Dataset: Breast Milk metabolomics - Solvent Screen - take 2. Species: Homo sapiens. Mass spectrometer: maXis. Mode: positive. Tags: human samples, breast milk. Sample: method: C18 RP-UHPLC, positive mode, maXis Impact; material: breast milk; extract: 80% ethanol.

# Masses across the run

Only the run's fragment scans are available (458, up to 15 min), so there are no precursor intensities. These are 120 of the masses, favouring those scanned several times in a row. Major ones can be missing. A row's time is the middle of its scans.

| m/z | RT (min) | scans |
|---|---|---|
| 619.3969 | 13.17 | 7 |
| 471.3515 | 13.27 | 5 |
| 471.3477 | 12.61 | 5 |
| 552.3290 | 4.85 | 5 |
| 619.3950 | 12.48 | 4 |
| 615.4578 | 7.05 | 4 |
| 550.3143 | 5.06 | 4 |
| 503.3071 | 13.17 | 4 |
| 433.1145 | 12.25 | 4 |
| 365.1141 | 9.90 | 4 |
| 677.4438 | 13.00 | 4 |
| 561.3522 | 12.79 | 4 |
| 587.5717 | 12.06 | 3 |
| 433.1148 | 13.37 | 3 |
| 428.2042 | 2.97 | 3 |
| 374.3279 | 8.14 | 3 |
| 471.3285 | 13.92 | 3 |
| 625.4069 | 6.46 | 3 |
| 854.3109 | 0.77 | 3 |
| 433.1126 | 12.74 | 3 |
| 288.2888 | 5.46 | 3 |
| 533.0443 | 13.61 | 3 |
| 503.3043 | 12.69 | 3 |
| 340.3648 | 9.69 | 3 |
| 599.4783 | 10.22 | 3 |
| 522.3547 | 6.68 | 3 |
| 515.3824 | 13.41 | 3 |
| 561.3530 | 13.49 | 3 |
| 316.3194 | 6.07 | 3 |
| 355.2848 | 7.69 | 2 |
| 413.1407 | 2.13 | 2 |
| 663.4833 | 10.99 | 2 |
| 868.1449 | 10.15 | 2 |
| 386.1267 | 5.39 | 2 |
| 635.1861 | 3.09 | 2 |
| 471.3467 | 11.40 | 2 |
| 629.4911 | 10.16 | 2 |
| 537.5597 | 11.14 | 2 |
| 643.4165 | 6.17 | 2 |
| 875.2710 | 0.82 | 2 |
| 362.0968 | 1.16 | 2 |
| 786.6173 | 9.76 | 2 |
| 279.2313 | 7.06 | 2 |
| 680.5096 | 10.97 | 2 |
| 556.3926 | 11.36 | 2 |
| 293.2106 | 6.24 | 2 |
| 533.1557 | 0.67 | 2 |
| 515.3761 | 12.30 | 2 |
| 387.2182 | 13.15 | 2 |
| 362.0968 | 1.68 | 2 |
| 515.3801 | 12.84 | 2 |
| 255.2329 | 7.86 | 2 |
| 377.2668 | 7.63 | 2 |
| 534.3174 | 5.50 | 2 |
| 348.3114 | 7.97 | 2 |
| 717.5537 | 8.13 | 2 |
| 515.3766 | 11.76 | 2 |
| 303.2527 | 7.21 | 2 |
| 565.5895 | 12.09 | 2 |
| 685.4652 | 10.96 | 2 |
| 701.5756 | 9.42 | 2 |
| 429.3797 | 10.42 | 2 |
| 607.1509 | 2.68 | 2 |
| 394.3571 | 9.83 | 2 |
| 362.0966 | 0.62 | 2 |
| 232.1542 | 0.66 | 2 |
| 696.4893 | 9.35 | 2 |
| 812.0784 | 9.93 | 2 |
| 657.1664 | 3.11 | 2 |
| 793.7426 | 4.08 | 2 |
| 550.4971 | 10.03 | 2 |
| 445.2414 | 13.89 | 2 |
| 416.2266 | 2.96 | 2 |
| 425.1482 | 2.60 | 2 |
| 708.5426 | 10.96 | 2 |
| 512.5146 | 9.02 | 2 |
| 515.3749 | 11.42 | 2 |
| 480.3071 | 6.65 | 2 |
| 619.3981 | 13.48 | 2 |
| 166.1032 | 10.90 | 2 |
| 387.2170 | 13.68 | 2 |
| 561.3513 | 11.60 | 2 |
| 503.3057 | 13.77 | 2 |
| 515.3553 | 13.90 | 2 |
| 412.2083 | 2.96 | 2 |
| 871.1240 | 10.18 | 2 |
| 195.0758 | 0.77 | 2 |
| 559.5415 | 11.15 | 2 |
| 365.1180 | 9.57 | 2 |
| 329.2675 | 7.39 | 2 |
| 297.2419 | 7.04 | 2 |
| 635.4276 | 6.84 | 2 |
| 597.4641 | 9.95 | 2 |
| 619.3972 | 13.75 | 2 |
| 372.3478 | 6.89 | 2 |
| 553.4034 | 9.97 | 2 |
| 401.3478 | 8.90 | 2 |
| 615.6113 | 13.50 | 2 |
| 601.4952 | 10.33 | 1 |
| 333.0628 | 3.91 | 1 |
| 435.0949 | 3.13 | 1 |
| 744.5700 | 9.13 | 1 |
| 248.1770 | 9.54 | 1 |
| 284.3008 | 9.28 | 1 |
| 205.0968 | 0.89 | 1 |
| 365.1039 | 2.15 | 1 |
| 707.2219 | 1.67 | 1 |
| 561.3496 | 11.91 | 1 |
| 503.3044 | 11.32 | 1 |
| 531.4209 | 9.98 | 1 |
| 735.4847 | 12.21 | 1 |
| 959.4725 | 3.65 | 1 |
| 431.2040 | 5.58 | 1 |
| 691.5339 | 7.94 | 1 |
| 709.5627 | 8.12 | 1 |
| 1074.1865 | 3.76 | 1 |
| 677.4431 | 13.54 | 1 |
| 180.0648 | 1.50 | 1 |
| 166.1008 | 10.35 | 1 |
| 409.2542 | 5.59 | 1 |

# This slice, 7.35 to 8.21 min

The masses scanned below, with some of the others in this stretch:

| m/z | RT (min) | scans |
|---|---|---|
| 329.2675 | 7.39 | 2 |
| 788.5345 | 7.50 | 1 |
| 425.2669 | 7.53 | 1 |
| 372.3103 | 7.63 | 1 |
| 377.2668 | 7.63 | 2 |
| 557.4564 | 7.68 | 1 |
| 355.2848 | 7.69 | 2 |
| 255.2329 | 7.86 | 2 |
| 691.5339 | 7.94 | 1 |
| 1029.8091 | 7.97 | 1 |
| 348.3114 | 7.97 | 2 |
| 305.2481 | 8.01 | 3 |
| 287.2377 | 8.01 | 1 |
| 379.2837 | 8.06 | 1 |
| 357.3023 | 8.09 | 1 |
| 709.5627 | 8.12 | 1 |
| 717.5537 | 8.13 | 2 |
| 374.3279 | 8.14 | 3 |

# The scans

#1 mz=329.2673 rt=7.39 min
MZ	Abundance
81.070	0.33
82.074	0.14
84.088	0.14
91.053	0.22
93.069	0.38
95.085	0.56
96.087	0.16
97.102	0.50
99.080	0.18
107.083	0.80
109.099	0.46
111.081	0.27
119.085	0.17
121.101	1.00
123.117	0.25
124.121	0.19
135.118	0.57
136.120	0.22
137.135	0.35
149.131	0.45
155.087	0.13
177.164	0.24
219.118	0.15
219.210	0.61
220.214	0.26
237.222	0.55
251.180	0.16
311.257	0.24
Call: Ion C19H37O4+, likely [M+H]+ of C19H36O4; structure open. Class: Glycerolipids.
Peak formulas, by exact mass: 81.070 = C6H9+; 91.053 = C7H7+; 93.069 = C7H9+; 95.085 = C7H11+; 97.102 = C7H13+; 99.080 = C6H11O+; 111.081 = C7H11O+; 119.085 = C9H11+; 121.101 = C9H13+; 123.117 = C9H15+; 135.118 = C10H15+; 149.131 = C11H17+; 177.164 = C13H21+; 219.210 = C16H27+; 237.222 = C16H29O+ loss of C3H8O3; 311.257 = C19H35O3+ loss of H2O

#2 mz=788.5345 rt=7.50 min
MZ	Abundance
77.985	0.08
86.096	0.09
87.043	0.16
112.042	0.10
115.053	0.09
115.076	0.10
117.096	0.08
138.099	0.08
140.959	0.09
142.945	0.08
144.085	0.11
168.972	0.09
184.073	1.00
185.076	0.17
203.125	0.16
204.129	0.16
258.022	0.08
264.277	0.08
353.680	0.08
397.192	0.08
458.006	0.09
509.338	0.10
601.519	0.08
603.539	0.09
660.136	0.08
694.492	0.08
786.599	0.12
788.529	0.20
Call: Fragments with one fitting formula: 87.043 C4H7O2+, 86.096 C5H12N+. Formula: undetermined. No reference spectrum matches.

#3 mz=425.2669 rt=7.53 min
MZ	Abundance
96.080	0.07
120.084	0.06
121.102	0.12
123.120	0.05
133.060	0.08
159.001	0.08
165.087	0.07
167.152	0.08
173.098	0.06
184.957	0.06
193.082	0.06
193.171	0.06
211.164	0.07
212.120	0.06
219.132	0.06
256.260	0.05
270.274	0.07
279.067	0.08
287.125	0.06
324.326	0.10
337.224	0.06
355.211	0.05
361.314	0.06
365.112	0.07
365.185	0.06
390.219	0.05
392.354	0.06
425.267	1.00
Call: Tentative composition C25H38NaO4+. This ion alone may not settle the call.

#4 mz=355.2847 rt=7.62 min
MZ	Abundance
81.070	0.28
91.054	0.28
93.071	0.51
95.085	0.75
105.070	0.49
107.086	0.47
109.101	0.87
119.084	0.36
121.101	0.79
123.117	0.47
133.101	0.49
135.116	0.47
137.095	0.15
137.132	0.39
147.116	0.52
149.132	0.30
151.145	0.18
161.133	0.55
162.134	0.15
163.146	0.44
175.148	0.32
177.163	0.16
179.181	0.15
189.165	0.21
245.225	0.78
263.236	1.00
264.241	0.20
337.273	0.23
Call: Ion C21H39O4+, likely [M+H]+ of C21H38O4; structure open. Class: Fatty Acyls.
Peak formulas, by exact mass: 81.070 = C6H9+; 91.054 = C7H7+; 93.071 = C7H9+; 95.085 = C7H11+; 105.070 = C8H9+; 107.086 = C8H11+; 109.101 = C8H13+; 119.084 = C9H11+; 121.101 = C9H13+; 123.117 = C9H15+; 133.101 = C10H13+; 135.116 = C10H15+; 137.095 = C9H13O+; 137.132 = C10H17+; 147.116 = C11H15+; 149.132 = C11H17+; 161.133 = C12H17+; 163.146 = C12H19+; 175.148 = C13H19+; 177.163 = C13H21+; 179.181 = C13H23+; 189.165 = C14H21+; 245.225 = C18H29+; 263.236 = C18H31O+ loss of C3H8O3; 337.273 = C21H37O3+ loss of H2O

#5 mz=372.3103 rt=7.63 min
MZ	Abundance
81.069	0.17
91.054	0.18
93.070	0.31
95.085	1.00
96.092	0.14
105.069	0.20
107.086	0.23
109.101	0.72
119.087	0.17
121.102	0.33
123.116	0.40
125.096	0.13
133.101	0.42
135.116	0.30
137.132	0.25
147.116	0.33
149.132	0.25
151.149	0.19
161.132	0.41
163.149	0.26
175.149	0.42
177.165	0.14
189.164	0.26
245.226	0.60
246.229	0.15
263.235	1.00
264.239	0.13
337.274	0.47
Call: Comes out with scan 4, and the two masses fit one molecule, C21H38O4, as [M+H]+ there and [M+NH4]+ here. [M+NH4]+ of C21H38O4. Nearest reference: MG 18:2; the fit is partial. Double-bond position and branching are not determined. Belongs to monoacylglycerol.
Peak formulas, by exact mass: 81.069 = C6H9+; 91.054 = C7H7+; 93.070 = C7H9+; 95.085 = C7H11+; 105.069 = C8H9+; 107.086 = C8H11+; 109.101 = C8H13+; 119.087 = C9H11+; 121.102 = C9H13+; 123.116 = C9H15+; 133.101 = C10H13+; 135.116 = C10H15+; 137.132 = C10H17+; 147.116 = C11H15+; 149.132 = C11H17+; 151.149 = C11H19+; 161.132 = C12H17+; 163.149 = C12H19+; 175.149 = C13H19+; 177.165 = C13H21+; 189.164 = C14H21+; 245.226 = C18H29+; 263.235 = C18H31O+; 337.274 = C21H37O3+ loss of H2O + NH3

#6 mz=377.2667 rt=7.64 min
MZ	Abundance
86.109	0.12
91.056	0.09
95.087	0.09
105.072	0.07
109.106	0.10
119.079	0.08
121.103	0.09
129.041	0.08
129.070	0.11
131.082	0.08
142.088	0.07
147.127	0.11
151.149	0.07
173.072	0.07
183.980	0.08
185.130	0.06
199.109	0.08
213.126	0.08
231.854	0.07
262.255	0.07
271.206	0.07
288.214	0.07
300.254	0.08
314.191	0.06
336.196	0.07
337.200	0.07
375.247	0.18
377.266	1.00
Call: Appears at about the same time as scan 5, and the two masses fit one molecule, C21H38O4, as [M+NH4]+ there and [M+Na]+ here. That would make the ion C21H38NaO4+.

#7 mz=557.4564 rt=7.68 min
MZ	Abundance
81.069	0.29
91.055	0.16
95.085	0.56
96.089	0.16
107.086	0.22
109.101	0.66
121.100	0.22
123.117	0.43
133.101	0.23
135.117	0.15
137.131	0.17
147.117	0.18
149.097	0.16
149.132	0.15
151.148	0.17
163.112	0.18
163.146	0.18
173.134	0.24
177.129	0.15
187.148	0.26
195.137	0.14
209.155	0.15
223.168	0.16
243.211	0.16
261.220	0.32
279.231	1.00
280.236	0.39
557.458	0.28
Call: Ion formula C36H61O4+; adduct and structure open. Class: Fatty Acyls.
Peak formulas, by exact mass: 81.069 = C6H9+; 91.055 = C7H7+; 95.085 = C7H11+; 107.086 = C8H11+; 109.101 = C8H13+; 121.100 = C9H13+; 123.117 = C9H15+; 133.101 = C10H13+; 135.117 = C10H15+; 137.131 = C10H17+; 147.117 = C11H15+; 149.097 = C10H13O+; 149.132 = C11H17+; 151.148 = C11H19+; 163.112 = C11H15O+; 163.146 = C12H19+; 173.134 = C13H17+; 177.129 = C12H17O+; 187.148 = C14H19+; 195.137 = C12H19O2+; 209.155 = C13H21O2+; 223.168 = C14H23O2+; 243.211 = C18H27+; 261.220 = C18H29O+; 279.231 = C18H31O2+; 557.458 = C36H61O4+ (precursor)

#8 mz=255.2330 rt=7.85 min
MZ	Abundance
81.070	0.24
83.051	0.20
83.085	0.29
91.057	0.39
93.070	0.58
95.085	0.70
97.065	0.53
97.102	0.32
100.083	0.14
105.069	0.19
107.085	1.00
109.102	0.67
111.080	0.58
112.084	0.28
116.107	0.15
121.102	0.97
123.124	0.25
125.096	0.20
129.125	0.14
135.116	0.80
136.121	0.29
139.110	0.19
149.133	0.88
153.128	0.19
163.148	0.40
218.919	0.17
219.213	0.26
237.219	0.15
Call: Ion formula C16H31O2+; adduct and structure open. Class: Fatty Acyls.
Peak formulas, by exact mass: 81.070 = C6H9+; 83.051 = C5H7O+; 83.085 = C6H11+; 93.070 = C7H9+; 95.085 = C7H11+; 97.065 = C6H9O+; 97.102 = C7H13+; 105.069 = C8H9+; 107.085 = C8H11+; 109.102 = C8H13+; 111.080 = C7H11O+; 121.102 = C9H13+; 125.096 = C8H13O+; 135.116 = C10H15+; 139.110 = C9H15O+; 153.128 = C10H17O+; 219.213 = C16H27+ loss of 2 H2O; 237.219 = C16H29O+ loss of H2O

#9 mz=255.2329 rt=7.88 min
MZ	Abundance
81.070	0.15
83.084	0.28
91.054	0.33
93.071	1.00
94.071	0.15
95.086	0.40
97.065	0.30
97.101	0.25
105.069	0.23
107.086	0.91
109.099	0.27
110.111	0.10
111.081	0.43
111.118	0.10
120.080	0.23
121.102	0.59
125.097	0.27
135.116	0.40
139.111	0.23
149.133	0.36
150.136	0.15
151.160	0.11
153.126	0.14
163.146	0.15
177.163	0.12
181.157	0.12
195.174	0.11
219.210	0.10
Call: Level 4: C16H30O2 | [M+H]+.
Peak formulas, by exact mass: 81.070 = C6H9+; 83.084 = C6H11+; 91.054 = C7H7+; 93.071 = C7H9+; 95.086 = C7H11+; 97.065 = C6H9O+; 97.101 = C7H13+; 105.069 = C8H9+; 107.086 = C8H11+; 109.099 = C8H13+; 111.081 = C7H11O+; 111.118 = C8H15+; 121.102 = C9H13+; 125.097 = C8H13O+; 135.116 = C10H15+; 139.111 = C9H15O+; 153.126 = C10H17O+; 177.163 = C13H21+; 181.157 = C12H21O+ loss of C4H10O; 195.174 = C13H23O+ loss of C3H8O; 219.210 = C16H27+ loss of 2 H2O

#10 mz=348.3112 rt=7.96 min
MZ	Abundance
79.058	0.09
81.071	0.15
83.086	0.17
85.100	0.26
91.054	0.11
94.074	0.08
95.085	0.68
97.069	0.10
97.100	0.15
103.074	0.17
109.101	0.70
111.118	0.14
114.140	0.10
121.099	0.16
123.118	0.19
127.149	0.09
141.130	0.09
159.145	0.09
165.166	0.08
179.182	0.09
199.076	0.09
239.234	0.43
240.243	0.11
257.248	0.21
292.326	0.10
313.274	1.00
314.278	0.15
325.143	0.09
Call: Ion C19H42NO4+, likely [M+NH4]+ of C19H38O4; structure open.
Peak formulas, by exact mass: 81.071 = C6H9+; 83.086 = C6H11+; 85.100 = C6H13+; 91.054 = C7H7+; 95.085 = C7H11+; 97.100 = C7H13+; 103.074 = C5H11O2+; 109.101 = C8H13+; 111.118 = C8H15+; 123.118 = C9H15+; 127.149 = C9H19+; 239.234 = C16H31O+; 257.248 = C16H33O2+ loss of C3H9NO2; 313.274 = C19H37O3+ loss of H2O + NH3

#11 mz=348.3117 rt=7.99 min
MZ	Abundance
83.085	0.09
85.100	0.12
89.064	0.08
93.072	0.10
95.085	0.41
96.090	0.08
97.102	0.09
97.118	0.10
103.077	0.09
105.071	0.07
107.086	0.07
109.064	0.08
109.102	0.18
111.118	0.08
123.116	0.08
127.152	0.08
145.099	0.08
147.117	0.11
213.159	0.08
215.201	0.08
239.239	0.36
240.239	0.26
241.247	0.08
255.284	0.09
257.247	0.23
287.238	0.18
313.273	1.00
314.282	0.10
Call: Ion formula C19H42NO4+; adduct and structure open.
Peak formulas, by exact mass: 83.085 = C6H11+; 85.100 = C6H13+; 95.085 = C7H11+; 97.102 = C7H13+; 105.071 = C8H9+; 107.086 = C8H11+; 109.064 = C7H9O+; 109.102 = C8H13+; 111.118 = C8H15+; 123.116 = C9H15+; 147.117 = C11H15+; 215.201 = C13H27O2+; 239.239 = C16H31O+; 257.247 = C16H33O2+ loss of C3H9NO2; 313.273 = C19H37O3+ loss of H2O + NH3

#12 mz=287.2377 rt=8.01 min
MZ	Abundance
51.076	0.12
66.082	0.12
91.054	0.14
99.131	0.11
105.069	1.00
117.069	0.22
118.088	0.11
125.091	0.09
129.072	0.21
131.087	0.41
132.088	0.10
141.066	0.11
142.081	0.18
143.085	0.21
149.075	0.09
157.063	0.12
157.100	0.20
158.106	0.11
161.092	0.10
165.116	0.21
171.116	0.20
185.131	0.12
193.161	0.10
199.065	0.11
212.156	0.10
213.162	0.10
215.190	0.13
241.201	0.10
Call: Ion formula C20H31O+; adduct and structure open.
Peak formulas, by exact mass: 91.054 = C7H7+; 105.069 = C8H9+; 117.069 = C9H9+; 131.087 = C10H11+; 143.085 = C11H11+; 157.100 = C12H13+; 171.116 = C13H15+; 185.131 = C14H17+; 213.162 = C16H21+ loss of C4H10O

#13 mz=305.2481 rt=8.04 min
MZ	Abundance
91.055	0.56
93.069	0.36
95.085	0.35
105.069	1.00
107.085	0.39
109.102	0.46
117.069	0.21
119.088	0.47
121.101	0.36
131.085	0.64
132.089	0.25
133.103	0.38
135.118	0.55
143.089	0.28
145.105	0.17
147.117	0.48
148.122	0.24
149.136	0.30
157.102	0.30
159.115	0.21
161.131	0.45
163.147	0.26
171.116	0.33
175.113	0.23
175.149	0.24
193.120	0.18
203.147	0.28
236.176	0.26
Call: Ion formula C20H33O2+; adduct and structure open.
Peak formulas, by exact mass: 91.055 = C7H7+; 93.069 = C7H9+; 95.085 = C7H11+; 105.069 = C8H9+; 107.085 = C8H11+; 109.102 = C8H13+; 117.069 = C9H9+; 121.101 = C9H13+; 131.085 = C10H11+; 133.103 = C10H13+; 135.118 = C10H15+; 147.117 = C11H15+; 157.102 = C12H13+; 161.131 = C12H17+; 163.147 = C12H19+; 175.113 = C12H15O+; 175.149 = C13H19+; 193.120 = C12H17O2+

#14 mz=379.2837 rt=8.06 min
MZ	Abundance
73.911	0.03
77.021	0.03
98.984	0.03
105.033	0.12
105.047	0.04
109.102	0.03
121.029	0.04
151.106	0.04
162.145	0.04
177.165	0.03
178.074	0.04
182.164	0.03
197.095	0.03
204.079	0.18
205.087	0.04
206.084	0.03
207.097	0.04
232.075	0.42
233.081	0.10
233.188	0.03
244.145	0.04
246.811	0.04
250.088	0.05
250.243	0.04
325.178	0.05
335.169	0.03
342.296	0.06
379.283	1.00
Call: Ion formula C21H40NaO4+; adduct and structure open. This ion alone may not settle the call.

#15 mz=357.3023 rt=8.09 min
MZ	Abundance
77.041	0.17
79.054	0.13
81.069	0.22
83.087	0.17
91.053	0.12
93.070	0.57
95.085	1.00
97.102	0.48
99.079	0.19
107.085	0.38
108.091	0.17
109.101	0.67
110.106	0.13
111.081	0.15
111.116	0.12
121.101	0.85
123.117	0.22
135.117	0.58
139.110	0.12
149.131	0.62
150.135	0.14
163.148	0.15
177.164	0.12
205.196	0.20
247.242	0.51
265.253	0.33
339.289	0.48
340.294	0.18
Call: C21H40O4, [M+H]+: MG 18:1 or an isomer (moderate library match).
Peak formulas, by exact mass: 81.069 = C6H9+; 93.070 = C7H9+; 95.085 = C7H11+; 97.102 = C7H13+; 107.085 = C8H11+; 109.101 = C8H13+; 111.081 = C7H11O+; 111.116 = C8H15+; 121.101 = C9H13+; 123.117 = C9H15+; 135.117 = C10H15+; 139.110 = C9H15O+; 149.131 = C11H17+; 163.148 = C12H19+; 177.164 = C13H21+; 247.242 = C18H31+; 265.253 = C18H33O+ loss of C3H8O3; 339.289 = C21H39O3+ loss of H2O

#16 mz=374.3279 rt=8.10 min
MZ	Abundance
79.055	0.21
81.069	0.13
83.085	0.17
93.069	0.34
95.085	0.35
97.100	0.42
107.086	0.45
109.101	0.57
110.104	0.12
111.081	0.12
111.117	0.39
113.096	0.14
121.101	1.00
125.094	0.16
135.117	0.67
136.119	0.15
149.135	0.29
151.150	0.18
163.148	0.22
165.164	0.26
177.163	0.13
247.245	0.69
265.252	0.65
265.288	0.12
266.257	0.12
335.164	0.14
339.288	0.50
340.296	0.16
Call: Appears at about the same time as scan 15, and the two masses fit one molecule, C21H40O4, as [M+H]+ there and [M+NH4]+ here. The ion is then C21H44NO4+.
Peak formulas, by exact mass: 79.055 = C6H7+; 81.069 = C6H9+; 83.085 = C6H11+; 93.069 = C7H9+; 95.085 = C7H11+; 97.100 = C7H13+; 107.086 = C8H11+; 109.101 = C8H13+; 111.081 = C7H11O+; 111.117 = C8H15+; 113.096 = C7H13O+; 121.101 = C9H13+; 125.094 = C8H13O+; 135.117 = C10H15+; 151.150 = C11H19+; 163.148 = C12H19+; 165.164 = C12H21+; 177.163 = C13H21+; 265.252 = C18H33O+; 265.288 = C19H37+; 339.288 = C21H39O3+ loss of H2O + NH3

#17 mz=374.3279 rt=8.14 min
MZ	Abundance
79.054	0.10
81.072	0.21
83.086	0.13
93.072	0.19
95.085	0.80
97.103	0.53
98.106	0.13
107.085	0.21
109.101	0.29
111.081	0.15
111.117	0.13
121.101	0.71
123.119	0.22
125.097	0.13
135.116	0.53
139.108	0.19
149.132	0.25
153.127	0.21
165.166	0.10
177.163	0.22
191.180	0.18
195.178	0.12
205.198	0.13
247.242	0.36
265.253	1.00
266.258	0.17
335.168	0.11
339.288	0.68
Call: Comes out with scan 15, and the two masses fit one molecule, C21H40O4, as [M+H]+ there and [M+NH4]+ here. C21H40O4, [M+NH4]+: MG 18:1 or an isomer (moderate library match). Double-bond position and branching are not determined. Compound class: monoacylglycerol.
Peak formulas, by exact mass: 79.054 = C6H7+; 81.072 = C6H9+; 83.086 = C6H11+; 95.085 = C7H11+; 97.103 = C7H13+; 107.085 = C8H11+; 109.101 = C8H13+; 111.081 = C7H11O+; 111.117 = C8H15+; 121.101 = C9H13+; 125.097 = C8H13O+; 135.116 = C10H15+; 149.132 = C11H17+; 153.127 = C10H17O+; 177.163 = C13H21+; 191.180 = C14H23+; 247.242 = C18H31+; 265.253 = C18H33O+; 339.288 = C21H39O3+ loss of H2O + NH3

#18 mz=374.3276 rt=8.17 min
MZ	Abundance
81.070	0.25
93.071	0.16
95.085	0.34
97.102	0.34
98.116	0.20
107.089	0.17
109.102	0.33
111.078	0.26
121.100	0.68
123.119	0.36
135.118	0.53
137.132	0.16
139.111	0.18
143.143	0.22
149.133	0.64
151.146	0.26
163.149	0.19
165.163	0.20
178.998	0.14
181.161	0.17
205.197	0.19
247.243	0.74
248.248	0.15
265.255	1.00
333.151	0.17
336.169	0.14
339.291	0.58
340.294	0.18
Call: Elutes with scan 15, and together they fit one molecule, C21H40O4, as [M+H]+ there and [M+NH4]+ here. So this ion is probably C21H44NO4+.
Peak formulas, by exact mass: 81.070 = C6H9+; 93.071 = C7H9+; 95.085 = C7H11+; 97.102 = C7H13+; 109.102 = C8H13+; 121.100 = C9H13+; 135.118 = C10H15+; 137.132 = C10H17+; 139.111 = C9H15O+; 143.143 = C9H19O+; 149.133 = C11H17+; 163.149 = C12H19+; 165.163 = C12H21+; 205.197 = C15H25+; 247.243 = C18H31+; 265.255 = C18H33O+; 339.291 = C21H39O3+ loss of H2O + NH3

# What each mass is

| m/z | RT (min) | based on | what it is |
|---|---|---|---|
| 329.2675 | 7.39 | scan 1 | probably C19H36O4 [M+H]+ |
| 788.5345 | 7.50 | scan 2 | unassigned |
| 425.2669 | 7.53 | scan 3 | tentatively C25H38NaO4+ |
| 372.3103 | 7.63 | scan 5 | tentatively MG 18:2 or an isomer, C21H38O4 [M+NH4]+ |
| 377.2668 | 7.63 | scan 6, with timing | probably [M+Na]+ of the molecule that gives 372.3103 (tentatively MG 18:2 or an isomer) |
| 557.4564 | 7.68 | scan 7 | C36H61O4+ |
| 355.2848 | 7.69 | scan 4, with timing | probably [M+H]+ of the molecule that gives 372.3103 (tentatively MG 18:2 or an isomer) |
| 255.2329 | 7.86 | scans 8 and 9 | probably C16H30O2 [M+H]+ |
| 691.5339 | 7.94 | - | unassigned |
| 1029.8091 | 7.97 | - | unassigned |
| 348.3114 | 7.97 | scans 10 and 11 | probably C19H38O4 [M+NH4]+ |
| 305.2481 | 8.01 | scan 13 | C20H33O2+ |
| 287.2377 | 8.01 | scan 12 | C20H31O+ |
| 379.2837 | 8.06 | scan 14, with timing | probably [M+Na]+ of the molecule that gives 357.3023 (tentatively MG 18:1 or an isomer) |
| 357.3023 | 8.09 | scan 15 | tentatively MG 18:1 or an isomer, C21H40O4 [M+H]+ |
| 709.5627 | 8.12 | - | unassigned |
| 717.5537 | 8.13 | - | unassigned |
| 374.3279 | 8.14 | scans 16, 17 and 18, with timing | probably [M+NH4]+ of the molecule that gives 357.3023 (tentatively MG 18:1 or an isomer) |

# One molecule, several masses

- At 7.63 min, 3 masses probably come from one molecule, tentatively MG 18:2 or an isomer (C21H38O4): 372.3103 [M+NH4]+, 355.2848 [M+H]+ and 377.2668 [M+Na]+.
- At 8.09 min, 3 masses probably come from one molecule, tentatively MG 18:1 or an isomer (C21H40O4): 357.3023 [M+H]+, 379.2837 [M+Na]+ and 374.3279 [M+NH4]+.